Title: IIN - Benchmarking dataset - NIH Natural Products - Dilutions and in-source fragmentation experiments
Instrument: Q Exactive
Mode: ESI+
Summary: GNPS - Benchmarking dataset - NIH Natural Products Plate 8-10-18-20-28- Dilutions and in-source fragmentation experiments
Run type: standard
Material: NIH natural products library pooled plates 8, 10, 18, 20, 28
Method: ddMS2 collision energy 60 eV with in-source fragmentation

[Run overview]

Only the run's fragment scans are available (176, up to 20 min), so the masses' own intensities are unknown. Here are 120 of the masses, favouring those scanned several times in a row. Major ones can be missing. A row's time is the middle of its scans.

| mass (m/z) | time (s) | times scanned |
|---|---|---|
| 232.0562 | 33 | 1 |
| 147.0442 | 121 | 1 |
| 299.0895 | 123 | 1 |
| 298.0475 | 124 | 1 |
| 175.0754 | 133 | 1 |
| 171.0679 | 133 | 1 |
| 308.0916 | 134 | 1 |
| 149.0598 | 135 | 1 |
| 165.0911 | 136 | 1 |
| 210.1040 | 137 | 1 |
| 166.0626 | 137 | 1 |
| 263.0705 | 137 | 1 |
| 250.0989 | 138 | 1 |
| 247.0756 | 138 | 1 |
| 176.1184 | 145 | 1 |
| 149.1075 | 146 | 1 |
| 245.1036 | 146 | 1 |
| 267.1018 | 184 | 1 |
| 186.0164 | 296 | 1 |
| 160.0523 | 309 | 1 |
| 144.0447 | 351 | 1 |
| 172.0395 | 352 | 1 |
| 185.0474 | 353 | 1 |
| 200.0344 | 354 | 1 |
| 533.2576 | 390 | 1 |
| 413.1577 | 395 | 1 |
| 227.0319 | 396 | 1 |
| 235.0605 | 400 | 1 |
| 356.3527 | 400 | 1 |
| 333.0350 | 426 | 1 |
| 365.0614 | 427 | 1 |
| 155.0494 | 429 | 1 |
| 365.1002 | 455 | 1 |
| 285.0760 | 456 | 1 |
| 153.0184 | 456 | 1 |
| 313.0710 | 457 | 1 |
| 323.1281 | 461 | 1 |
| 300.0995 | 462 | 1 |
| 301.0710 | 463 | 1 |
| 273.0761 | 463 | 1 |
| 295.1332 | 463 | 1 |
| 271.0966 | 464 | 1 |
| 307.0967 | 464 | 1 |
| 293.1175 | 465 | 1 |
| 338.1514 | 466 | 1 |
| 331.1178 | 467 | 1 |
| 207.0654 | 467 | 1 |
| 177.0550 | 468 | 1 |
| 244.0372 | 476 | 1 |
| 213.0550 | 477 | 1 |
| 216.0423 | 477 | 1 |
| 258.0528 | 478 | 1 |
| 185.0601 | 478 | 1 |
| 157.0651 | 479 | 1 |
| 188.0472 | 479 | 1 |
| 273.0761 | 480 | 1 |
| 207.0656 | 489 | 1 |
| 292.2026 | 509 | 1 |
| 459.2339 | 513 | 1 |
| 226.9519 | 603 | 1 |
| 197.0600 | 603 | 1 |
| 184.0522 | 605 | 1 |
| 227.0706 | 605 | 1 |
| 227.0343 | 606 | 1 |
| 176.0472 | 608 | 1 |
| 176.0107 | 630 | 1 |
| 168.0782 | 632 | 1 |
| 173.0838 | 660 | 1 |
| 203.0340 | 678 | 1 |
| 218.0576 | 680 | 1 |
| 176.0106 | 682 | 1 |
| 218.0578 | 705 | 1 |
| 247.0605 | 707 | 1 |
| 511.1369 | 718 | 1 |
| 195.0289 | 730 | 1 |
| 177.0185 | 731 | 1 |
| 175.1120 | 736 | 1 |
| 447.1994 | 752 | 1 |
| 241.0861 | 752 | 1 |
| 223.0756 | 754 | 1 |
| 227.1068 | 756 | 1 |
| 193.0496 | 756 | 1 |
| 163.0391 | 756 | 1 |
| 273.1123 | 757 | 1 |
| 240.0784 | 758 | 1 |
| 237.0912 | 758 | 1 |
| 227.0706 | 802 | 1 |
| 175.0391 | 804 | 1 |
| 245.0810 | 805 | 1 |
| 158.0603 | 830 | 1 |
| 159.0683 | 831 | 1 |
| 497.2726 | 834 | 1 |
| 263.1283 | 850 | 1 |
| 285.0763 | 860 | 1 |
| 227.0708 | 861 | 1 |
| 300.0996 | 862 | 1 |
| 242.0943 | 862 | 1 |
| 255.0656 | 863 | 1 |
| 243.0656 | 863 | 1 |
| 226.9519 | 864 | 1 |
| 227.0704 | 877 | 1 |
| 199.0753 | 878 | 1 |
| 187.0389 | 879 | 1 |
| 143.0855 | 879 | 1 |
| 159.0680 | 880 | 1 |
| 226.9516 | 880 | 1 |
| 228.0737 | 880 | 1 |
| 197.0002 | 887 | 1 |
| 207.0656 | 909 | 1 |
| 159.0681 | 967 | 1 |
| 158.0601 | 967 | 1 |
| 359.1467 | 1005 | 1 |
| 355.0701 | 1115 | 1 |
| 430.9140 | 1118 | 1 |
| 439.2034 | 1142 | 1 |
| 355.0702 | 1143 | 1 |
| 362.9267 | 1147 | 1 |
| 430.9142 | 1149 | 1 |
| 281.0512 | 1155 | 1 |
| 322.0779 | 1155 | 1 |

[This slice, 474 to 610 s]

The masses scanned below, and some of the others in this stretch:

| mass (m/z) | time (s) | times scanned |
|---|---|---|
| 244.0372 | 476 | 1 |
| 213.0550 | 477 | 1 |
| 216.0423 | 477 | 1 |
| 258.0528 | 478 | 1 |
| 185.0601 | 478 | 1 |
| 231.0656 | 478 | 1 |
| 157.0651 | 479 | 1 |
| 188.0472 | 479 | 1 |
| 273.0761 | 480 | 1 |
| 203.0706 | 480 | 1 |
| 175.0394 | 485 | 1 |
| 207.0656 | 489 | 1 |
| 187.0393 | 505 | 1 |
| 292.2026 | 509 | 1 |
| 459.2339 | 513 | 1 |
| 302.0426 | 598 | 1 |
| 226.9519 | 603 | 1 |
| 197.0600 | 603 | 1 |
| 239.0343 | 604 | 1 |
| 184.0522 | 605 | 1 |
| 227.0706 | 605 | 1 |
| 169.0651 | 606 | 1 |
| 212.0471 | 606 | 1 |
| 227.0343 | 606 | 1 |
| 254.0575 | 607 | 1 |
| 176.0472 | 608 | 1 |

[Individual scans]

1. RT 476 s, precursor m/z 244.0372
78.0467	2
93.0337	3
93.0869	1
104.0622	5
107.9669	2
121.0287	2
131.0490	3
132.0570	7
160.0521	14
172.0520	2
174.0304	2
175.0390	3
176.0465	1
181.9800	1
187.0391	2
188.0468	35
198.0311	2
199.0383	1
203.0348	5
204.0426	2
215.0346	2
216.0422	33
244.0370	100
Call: Probably not a sample metabolite as such: calcium adduct ion, CaC8H11N3O2Na+.

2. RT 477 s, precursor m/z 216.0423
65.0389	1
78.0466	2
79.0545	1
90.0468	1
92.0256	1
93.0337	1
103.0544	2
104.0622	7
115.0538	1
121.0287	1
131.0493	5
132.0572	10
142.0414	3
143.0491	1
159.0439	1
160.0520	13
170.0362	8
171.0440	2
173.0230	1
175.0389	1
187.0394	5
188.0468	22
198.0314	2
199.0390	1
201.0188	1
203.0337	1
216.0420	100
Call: Best ion formula, uncertain: C9H11ClNO3+. This spectrum alone may not be enough to confirm it.
Ranked candidates for C9H10ClNO3 [M+H]+:
  24% N-(4-chloro-2,5-dimethoxyphenyl)formamide, COc1cc(NC=O)c(OC)cc1Cl
  76% not listed

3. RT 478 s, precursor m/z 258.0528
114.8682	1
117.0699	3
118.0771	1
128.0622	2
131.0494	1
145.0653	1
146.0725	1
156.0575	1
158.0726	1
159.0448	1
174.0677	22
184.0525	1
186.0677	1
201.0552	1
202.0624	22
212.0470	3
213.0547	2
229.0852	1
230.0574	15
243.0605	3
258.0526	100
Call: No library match. Ranked ion formulas (unconfirmed): C10H13NO5P+ 0.52; C11H13ClNO4+ 0.38. If right, neutral C10H12NO5P, [M+H]+. Mass differences fit CO to 230.0574, CH2O2 to 212.0470. Fragments with one fitting formula: 117.0699 C9H9+.

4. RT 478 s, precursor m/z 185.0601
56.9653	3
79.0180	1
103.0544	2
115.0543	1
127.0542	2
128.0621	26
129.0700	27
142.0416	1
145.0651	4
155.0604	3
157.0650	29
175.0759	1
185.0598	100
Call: Composition C12H9O2+; not identified further. May be an in-source fragment.

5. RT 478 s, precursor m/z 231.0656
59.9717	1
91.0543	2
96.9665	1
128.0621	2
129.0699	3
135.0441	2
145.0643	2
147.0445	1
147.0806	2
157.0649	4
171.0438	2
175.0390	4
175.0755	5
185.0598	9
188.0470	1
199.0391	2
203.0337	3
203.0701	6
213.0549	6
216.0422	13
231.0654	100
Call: Composition C13H11O4+; not identified further.
Ranked candidates for C13H10O4 [M+H]+:
  7% Cc1occ2c1C(=O)c1c(O)ccc(O)c1C2
  6% CCc1cc2cc3ccc(=O)oc3c(O)c2o1 (in silico)
  6% 2,2-dimethylfuro[3,4-g]chromene-6,8-dione, CC1(C)C=Cc2cc3c(cc2O1)C(=O)OC3=O
  3% 8-(1-hydroxycyclopropyl)furo[2,3-f][1]benzofuran-4-ol, Oc1c2ccoc2c(C2(O)CC2)c2ccoc12
  78% not listed

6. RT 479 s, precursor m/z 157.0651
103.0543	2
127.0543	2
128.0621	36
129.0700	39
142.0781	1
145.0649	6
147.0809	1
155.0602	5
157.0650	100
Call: Composition C11H9O+; not identified further.

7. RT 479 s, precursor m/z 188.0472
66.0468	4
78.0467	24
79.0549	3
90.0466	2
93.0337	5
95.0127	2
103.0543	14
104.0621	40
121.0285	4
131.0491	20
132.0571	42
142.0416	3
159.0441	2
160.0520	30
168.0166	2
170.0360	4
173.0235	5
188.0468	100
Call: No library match. Ranked ion formulas (unconfirmed): C7H11NO3P+ 0.84; C8H11ClNO2+ 0.12. If right, neutral C7H10NO3P, [M+H]+. Mass differences fit H2O to 170.0360, CO to 160.0520. Fragments with one fitting formula: 93.0337 C6H5O+.

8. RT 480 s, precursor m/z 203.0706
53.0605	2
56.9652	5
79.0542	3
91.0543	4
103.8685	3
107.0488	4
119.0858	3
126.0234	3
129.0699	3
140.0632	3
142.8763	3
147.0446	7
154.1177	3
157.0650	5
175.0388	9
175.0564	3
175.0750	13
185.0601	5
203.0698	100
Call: Composition C12H11O3+; not identified further.

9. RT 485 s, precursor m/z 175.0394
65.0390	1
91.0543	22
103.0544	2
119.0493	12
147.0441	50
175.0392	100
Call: Composition C10H7O3+; not identified further.

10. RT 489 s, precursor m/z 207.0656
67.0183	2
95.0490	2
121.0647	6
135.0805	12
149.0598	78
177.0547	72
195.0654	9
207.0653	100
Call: Composition C11H11O4+; not identified further.

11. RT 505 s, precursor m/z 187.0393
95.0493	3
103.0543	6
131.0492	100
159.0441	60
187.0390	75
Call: Likely formula C11H6O3 ([M+H]+, ion C11H7O3+).

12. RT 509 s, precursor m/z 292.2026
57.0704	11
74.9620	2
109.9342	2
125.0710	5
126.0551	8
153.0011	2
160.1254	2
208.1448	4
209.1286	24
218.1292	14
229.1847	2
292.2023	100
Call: Likely formula C16H25N3O2 ([M+H]+, ion C16H26N3O2+). Class: Organonitrogen compounds.

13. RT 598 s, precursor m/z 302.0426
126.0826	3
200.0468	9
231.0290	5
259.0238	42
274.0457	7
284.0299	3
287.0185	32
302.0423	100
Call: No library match. Ranked ion formulas (unconfirmed): C11H13NO7P+ 0.84; C16H9NNaO4+ 0.08. If right, neutral C11H12NO7P, [M+H]+.

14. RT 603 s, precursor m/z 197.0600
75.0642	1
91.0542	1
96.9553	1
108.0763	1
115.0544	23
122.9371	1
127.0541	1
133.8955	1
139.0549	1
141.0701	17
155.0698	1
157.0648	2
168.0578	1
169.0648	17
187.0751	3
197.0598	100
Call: Composition C13H9O2+; not identified further.

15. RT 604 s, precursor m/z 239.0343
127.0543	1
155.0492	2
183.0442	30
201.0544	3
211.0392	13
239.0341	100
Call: Best ion formula, uncertain: C14H7O4+.
Ranked candidates:
  5% phenanthrene-1,2,3,4-tetrone, O=c1c(=O)c(=O)c2c(ccc3ccccc32)c1=O as [M+H]+
  5% 5-[4-(6-oxopyran-3-yl)buta-1,3-diynyl]pyran-2-one, O=c1ccc(C#CC#Cc2ccc(=O)oc2)co1 as [M+H]+
  4% Anthragallol, O=C1c2ccccc2C(=O)c2c1cc(O)c(O)c2O as [M+H-H2O]+
  86% not listed

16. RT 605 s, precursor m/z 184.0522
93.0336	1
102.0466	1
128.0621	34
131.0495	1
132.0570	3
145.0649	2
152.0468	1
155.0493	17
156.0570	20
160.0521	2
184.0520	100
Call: Best ion formula, uncertain: C8H11NO2P+.
Ranked candidates for C8H10NO2P [M+H]+:
  6% 4-dimethylphosphorylpyridine-2-carbaldehyde, CP(C)(=O)c1ccnc(C=O)c1
  5% 2-dimethylphosphorylpyridine-4-carbaldehyde, CP(C)(=O)c1cc(C=O)ccn1
  89% not listed

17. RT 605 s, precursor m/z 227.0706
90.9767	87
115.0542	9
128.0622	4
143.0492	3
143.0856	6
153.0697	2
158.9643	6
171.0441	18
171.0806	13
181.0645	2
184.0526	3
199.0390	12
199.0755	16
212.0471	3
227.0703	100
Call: Composition C14H11O3+; not identified further.

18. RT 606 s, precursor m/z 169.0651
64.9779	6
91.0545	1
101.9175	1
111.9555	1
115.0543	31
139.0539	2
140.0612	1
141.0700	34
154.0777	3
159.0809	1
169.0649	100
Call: Best ion formula, uncertain: C12H9O+.

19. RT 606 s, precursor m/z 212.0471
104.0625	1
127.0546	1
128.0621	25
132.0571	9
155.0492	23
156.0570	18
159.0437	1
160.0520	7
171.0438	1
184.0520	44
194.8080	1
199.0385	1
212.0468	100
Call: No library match. Ranked ion formulas (unconfirmed): C10H11ClNO2+ 0.69; C9H11NO3P+ 0.09. If right, neutral C10H10ClNO2, [M+H]+. Mass differences fit CO to 184.0520.

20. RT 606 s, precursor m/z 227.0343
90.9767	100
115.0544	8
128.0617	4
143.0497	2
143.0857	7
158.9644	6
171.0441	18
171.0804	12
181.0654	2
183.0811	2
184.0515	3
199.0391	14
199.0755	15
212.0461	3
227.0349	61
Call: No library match. Formula: undetermined. Mass differences fit CO to 199.0391.

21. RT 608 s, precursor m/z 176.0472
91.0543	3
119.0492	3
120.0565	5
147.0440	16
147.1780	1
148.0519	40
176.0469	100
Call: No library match. Ranked ion formulas (unconfirmed): C6H11NO3P+ 0.32; C7H11ClNO2+ 0.08. Mass differences fit CO to 148.0519.

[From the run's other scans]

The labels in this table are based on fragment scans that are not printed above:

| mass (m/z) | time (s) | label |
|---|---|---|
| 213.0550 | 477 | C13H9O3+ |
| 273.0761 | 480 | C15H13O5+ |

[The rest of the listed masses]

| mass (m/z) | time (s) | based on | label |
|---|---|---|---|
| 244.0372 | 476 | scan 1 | probably a calcium adduct ion |
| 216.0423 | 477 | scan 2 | tentatively C9H11ClNO3+ |
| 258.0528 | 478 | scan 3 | unknown |
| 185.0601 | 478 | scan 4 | C12H9O2+ |
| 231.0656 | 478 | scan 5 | C13H11O4+ |
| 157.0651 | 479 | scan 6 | C11H9O+ |
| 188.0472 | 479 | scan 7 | unknown |
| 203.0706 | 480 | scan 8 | C12H11O3+ |
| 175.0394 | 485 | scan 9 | C10H7O3+ |
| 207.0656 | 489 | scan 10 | C11H11O4+ |
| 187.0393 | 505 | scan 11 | probably C11H6O3 [M+H]+ |
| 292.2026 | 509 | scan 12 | probably C16H25N3O2 [M+H]+ |
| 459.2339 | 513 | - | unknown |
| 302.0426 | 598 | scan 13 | unknown |
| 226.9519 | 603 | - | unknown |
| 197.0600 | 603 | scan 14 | C13H9O2+ |
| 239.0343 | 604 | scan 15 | tentatively C14H7O4+ |
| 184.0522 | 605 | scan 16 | tentatively C8H11NO2P+ |
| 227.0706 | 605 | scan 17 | probably C14H11O3+ |
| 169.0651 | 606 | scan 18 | tentatively C12H9O+ |
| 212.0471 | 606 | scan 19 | unknown |
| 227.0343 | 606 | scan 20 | unknown |
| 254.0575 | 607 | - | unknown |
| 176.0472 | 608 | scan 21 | unknown |